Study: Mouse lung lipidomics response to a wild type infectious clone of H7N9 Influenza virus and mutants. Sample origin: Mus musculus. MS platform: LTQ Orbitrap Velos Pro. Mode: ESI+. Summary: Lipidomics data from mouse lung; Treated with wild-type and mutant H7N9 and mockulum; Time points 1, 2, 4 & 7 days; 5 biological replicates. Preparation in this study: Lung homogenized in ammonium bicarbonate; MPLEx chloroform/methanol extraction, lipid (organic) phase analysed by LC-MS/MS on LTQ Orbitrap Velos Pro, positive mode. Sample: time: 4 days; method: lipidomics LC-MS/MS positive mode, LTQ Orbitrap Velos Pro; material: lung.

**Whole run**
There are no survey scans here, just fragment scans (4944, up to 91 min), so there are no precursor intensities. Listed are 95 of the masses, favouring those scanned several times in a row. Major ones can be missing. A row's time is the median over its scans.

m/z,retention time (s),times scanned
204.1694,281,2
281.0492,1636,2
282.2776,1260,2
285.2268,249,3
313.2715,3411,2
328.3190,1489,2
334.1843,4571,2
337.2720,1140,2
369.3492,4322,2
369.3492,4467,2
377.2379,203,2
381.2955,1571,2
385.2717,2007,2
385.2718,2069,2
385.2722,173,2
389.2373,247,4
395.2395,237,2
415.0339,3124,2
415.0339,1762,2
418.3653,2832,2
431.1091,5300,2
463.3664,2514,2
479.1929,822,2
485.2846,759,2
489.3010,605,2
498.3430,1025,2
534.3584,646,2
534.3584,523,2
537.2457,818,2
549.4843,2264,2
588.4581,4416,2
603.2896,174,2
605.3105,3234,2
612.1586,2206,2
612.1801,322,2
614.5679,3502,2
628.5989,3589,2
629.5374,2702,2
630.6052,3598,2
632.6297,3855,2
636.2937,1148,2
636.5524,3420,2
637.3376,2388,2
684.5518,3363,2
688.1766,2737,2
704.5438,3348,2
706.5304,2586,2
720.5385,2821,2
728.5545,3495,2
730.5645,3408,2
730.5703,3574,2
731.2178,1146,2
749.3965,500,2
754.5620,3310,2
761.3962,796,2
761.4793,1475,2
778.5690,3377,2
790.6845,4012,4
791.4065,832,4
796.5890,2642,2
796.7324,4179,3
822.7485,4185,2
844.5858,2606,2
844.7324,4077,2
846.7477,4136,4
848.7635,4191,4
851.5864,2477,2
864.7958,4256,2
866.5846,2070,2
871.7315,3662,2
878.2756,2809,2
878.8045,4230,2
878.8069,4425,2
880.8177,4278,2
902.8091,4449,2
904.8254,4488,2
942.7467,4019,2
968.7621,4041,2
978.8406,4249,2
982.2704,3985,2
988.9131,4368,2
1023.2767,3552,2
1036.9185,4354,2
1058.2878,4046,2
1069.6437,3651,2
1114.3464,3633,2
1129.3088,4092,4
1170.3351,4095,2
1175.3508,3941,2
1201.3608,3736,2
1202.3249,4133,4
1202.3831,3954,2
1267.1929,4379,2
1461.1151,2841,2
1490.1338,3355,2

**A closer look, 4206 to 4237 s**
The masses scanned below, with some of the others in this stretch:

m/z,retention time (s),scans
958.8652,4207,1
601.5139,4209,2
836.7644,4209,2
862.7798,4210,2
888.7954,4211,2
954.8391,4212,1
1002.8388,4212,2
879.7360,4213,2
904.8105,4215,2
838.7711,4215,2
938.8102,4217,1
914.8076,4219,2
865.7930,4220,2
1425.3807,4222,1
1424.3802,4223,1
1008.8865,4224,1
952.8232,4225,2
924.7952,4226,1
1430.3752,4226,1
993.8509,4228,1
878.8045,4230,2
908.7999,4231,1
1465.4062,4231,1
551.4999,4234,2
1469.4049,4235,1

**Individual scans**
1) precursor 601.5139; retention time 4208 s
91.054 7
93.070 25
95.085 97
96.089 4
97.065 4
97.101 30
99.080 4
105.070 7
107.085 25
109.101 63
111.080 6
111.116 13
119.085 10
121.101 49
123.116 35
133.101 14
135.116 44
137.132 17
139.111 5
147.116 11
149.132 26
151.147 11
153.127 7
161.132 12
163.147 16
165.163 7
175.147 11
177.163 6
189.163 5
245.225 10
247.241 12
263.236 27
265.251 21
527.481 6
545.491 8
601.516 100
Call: C39H69O4+; most likely C39H70O5 as [M+H-H2O]+. No structure assigned. (p = 0.85).
Peaks: 91.054 = C7H7+; 93.070 = C7H9+; 95.085 = C7H11+; 97.065 = C6H9O+; 97.101 = C7H13+; 99.080 = C6H11O+; 105.070 = C8H9+; 107.085 = C8H11+; 109.101 = C8H13+; 111.080 = C7H11O+; 111.116 = C8H15+; 119.085 = C9H11+; 121.101 = C9H13+; 123.116 = C9H15+; 133.101 = C10H13+; 135.116 = C10H15+; 137.132 = C10H17+; 139.111 = C9H15O+; 147.116 = C11H15+; 149.132 = C11H17+; 151.147 = C11H19+; 153.127 = C10H17O+; 161.132 = C12H17+; 163.147 = C12H19+; 165.163 = C12H21+; 175.147 = C13H19+; 177.163 = C13H21+; 189.163 = C14H21+; 245.225 = C18H29+; 247.241 = C18H31+; 263.236 = C18H31O+; 265.251 = C18H33O+; 527.481 = C36H63O2+ (C3H6O2 lost); 545.491 = C36H65O3+ (C3H4O lost); 601.516 = C39H69O4+ precursor

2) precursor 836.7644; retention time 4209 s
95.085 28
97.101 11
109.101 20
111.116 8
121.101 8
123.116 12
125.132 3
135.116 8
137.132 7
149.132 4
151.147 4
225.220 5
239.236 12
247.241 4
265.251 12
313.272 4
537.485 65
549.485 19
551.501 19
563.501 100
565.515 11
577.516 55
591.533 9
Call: Lipid: TG 49:1 (C52H98O6, [M+NH4]+). Sum composition; the individual chains are not resolved.
Peaks: 95.085 = C7H11+; 97.101 = C7H13+; 109.101 = C8H13+; 111.116 = C8H15+; 121.101 = C9H13+; 123.116 = C9H15+; 135.116 = C10H15+; 137.132 = C10H17+; 151.147 = C11H19+; 225.220 = C15H29O+; 239.236 = C16H31O+; 265.251 = C18H33O+; 313.272 = C19H37O3+; 537.485 = C34H65O4+; 549.485 = C35H65O4+; 551.501 = C35H67O4+; 563.501 = C36H67O4+; 565.515 = C36H69O4+; 577.516 = C37H69O4+; 591.533 = C38H71O4+

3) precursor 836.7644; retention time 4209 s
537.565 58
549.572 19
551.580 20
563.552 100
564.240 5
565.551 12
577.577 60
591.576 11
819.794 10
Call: Tentative composition C52H102NO6+. A better scan would help confirm this.

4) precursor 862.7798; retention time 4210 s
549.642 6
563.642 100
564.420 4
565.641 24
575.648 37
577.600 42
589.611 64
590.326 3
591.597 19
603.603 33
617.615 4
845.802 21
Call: Ion formula C54H104NO6+; adduct and structure open. A better scan would help confirm this.

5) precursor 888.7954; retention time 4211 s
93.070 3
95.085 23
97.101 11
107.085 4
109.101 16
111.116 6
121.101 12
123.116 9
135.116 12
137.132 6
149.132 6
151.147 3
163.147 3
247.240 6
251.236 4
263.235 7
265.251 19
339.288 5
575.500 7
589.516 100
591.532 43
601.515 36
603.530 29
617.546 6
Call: Level 3: TG 53:3 | C56H102O6 | [M+NH4]+.
Peaks: 95.085 = C7H11+; 97.101 = C7H13+; 109.101 = C8H13+; 111.116 = C8H15+; 121.101 = C9H13+; 123.116 = C9H15+; 135.116 = C10H15+; 137.132 = C10H17+; 149.132 = C11H17+; 247.240 = C18H31+; 263.235 = C18H31O+; 265.251 = C18H33O+; 339.288 = C21H39O3+; 575.500 = C37H67O4+; 589.516 = C38H69O4+; 591.532 = C38H71O4+; 601.515 = C39H69O4+; 603.530 = C39H71O4+; 617.546 = C40H73O4+

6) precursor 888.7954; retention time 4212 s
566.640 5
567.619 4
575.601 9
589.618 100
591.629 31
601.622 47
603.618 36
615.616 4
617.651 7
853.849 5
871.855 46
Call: Tentative composition C56H106NO6+.

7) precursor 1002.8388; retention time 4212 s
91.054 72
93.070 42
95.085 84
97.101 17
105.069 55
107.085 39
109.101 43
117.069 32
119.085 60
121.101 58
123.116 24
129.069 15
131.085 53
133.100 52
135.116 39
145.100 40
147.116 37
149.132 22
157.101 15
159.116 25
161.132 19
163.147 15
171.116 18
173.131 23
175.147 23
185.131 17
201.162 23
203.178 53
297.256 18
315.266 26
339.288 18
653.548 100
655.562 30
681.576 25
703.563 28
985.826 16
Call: triacylglycerol; TG 62:9; C65H108O6; [M+NH4]+. Sum composition; the individual chains are not resolved.
Peaks: 91.054 = C7H7+; 93.070 = C7H9+; 95.085 = C7H11+; 97.101 = C7H13+; 105.069 = C8H9+; 107.085 = C8H11+; 109.101 = C8H13+; 117.069 = C9H9+; 119.085 = C9H11+; 121.101 = C9H13+; 123.116 = C9H15+; 129.069 = C10H9+; 131.085 = C10H11+; 133.100 = C10H13+; 135.116 = C10H15+; 145.100 = C11H13+; 147.116 = C11H15+; 149.132 = C11H17+; 157.101 = C12H13+; 159.116 = C12H15+; 161.132 = C12H17+; 163.147 = C12H19+; 171.116 = C13H15+; 173.131 = C13H17+; 175.147 = C13H19+; 185.131 = C14H17+; 201.162 = C15H21+; 203.178 = C15H23+; 297.256 = C22H33+; 315.266 = C22H35O+; 339.288 = C21H39O3+; 653.548 = C43H73O4+; 655.562 = C43H75O4+; 681.576 = C45H77O4+; 703.563 = C47H75O4+

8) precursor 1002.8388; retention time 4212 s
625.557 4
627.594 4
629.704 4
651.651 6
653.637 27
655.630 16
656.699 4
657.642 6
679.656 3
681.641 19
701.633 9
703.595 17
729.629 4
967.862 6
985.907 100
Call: Ion formula C65H112NO6+; adduct and structure open. A better scan would help confirm this. Some main peaks are unassigned, so the spectrum may be mixed.

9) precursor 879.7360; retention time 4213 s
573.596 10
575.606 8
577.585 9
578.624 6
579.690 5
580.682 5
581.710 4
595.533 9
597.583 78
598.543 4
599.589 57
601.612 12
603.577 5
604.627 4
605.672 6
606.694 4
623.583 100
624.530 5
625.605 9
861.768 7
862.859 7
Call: Ion formula C55H100NaO6+; adduct and structure open. A better scan would help confirm this.

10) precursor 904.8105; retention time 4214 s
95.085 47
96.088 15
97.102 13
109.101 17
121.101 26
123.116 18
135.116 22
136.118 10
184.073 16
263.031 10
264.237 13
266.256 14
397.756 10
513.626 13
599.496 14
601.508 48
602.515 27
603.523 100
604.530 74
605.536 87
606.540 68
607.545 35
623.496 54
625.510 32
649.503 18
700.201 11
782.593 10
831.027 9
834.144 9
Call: By mass alone: 135.116 C10H15+, 123.116 C9H15+, 121.101 C9H13+, 109.101 C8H13+, 95.085 C7H11+. No confident formula. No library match.

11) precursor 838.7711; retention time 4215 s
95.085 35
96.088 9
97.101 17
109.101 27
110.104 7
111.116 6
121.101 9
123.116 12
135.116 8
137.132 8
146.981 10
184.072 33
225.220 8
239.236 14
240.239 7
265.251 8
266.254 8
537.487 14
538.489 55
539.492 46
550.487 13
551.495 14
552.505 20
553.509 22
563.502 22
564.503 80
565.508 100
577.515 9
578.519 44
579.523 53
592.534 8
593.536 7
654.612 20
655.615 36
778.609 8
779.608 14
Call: By mass alone: 137.132 C10H17+, 135.116 C10H15+, 123.116 C9H15+, 121.101 C9H13+, 111.116 C8H15+, 109.101 C8H13+, 97.101 C7H13+, 95.085 C7H11+. No confident formula. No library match.

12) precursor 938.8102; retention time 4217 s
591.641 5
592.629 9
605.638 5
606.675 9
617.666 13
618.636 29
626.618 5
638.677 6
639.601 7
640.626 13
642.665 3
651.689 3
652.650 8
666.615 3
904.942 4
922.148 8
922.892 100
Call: Tentative composition C60H108NO6+. Some main peaks are unassigned, so the spectrum may be mixed.

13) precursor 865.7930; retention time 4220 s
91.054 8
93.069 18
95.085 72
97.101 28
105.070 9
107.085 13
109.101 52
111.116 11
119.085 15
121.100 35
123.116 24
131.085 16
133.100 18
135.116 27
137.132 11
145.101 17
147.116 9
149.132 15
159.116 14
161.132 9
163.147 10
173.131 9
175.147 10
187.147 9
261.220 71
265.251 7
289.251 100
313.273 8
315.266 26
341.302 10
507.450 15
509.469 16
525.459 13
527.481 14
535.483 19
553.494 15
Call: Tentative composition C53H105N2O6+. Another ion of the same compound would help confirm this. (p = 0.88).
Peaks: 91.054 = C7H7+; 93.069 = C7H9+; 95.085 = C7H11+; 97.101 = C7H13+; 105.070 = C8H9+; 107.085 = C8H11+; 109.101 = C8H13+; 111.116 = C8H15+; 119.085 = C9H11+; 121.100 = C9H13+; 123.116 = C9H15+; 131.085 = C10H11+; 133.100 = C10H13+; 135.116 = C10H15+; 137.132 = C10H17+; 145.101 = C11H13+; 147.116 = C11H15+; 149.132 = C11H17+; 159.116 = C12H15+; 161.132 = C12H17+; 163.147 = C12H19+; 173.131 = C13H17+; 175.147 = C13H19+; 187.147 = C14H19+; 261.220 = C18H29O+; 265.251 = C18H33O+; 289.251 = C20H33O+; 313.273 = C19H37O3+; 315.266 = C22H35O+; 341.302 = C21H41O3+; 507.450 = C31H59N2O3+; 525.459 = C31H61N2O4+

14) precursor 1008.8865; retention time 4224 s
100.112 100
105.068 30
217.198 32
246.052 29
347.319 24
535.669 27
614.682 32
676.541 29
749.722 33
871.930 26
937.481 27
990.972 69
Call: Tentative composition C65H118NO6+.

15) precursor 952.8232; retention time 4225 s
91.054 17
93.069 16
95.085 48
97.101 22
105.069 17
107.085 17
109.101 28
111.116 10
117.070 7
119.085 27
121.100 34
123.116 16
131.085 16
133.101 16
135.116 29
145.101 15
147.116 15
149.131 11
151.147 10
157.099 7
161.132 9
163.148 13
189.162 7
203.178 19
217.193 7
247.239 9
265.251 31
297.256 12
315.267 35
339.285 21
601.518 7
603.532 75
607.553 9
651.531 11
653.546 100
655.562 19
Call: triacylglycerol; TG 58:6; C61H106O6; [M+NH4]+.
Peaks: 91.054 = C7H7+; 93.069 = C7H9+; 95.085 = C7H11+; 97.101 = C7H13+; 105.069 = C8H9+; 107.085 = C8H11+; 109.101 = C8H13+; 111.116 = C8H15+; 117.070 = C9H9+; 119.085 = C9H11+; 121.100 = C9H13+; 123.116 = C9H15+; 131.085 = C10H11+; 133.101 = C10H13+; 135.116 = C10H15+; 145.101 = C11H13+; 147.116 = C11H15+; 149.131 = C11H17+; 151.147 = C11H19+; 161.132 = C12H17+; 163.148 = C12H19+; 189.162 = C14H21+; 203.178 = C15H23+; 217.193 = C16H25+; 265.251 = C18H33O+; 297.256 = C22H33+; 315.267 = C22H35O+; 601.518 = C39H69O4+; 603.532 = C39H71O4+; 651.531 = C43H71O4+; 653.546 = C43H73O4+; 655.562 = C43H75O4+

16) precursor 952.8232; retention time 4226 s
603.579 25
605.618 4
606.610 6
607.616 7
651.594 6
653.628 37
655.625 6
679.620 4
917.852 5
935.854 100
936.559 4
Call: Ion formula C61H110NO6+; adduct and structure open. A better scan would help confirm this. Some main peaks are unassigned, so the spectrum may be mixed.

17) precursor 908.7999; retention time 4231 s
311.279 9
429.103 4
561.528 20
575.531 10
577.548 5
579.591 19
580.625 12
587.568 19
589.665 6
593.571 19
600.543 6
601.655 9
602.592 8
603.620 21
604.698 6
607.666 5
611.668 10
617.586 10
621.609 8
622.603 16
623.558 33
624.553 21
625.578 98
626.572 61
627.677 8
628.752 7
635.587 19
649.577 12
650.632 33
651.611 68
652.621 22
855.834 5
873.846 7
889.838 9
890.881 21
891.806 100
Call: Tentative composition C59H106NO5+. Another ion of the same compound would help confirm this. (p = 0.69).
Peaks: 617.586 = C44H75N+•; 622.603 = C44H78O+•; 623.558 = C39H75O5+; 624.553 = C38H74NO5+; 625.578 = C42H75NO2+•; 627.677 = C45H87+; 649.577 = C44H75NO2+•; 650.632 = C46H82O+•; 652.621 = C41H82NO4+

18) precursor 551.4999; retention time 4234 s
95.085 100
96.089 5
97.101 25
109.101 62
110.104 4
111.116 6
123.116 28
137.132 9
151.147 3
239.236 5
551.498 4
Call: Ion formula C35H67O4+; adduct and structure open. (p = 1.00). Class: Glycerolipids.
Peaks: 95.085 = C7H11+; 97.101 = C7H13+; 109.101 = C8H13+; 111.116 = C8H15+; 123.116 = C9H15+; 137.132 = C10H17+; 239.236 = C16H31O+; 551.498 = C35H67O4+ precursor

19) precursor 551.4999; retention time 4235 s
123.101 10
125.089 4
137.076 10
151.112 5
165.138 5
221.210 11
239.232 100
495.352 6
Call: Ion formula C35H67O4+; adduct and structure open. A better scan would help confirm this.

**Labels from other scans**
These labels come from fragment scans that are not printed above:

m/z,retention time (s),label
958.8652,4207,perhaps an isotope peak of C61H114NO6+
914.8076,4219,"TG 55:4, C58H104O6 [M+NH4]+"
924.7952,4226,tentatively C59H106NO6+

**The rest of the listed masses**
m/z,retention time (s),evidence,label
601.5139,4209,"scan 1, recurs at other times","probably C39H70O5 [M+H-H2O]+ (perhaps background, or a peak's tail)"
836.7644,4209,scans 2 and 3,"TG 49:1, C52H98O6 [M+NH4]+"
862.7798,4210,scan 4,probably C54H104NO6+
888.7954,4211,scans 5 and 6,"TG 53:3, C56H102O6 [M+NH4]+"
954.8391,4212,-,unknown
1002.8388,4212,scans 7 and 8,"TG 62:9, C65H108O6 [M+NH4]+"
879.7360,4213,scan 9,probably C55H100NaO6+
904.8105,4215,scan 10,unknown
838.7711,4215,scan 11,unknown
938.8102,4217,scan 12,tentatively C60H108NO6+ (the spectrum may be mixed)
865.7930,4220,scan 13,tentatively C53H105N2O6+
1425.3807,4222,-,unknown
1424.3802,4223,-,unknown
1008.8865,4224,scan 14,tentatively C65H118NO6+
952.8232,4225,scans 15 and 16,"TG 58:6, C61H106O6 [M+NH4]+"
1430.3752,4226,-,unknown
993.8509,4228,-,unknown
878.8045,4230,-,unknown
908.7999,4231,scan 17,tentatively C59H106NO5+
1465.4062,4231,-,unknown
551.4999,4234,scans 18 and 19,C35H67O4+
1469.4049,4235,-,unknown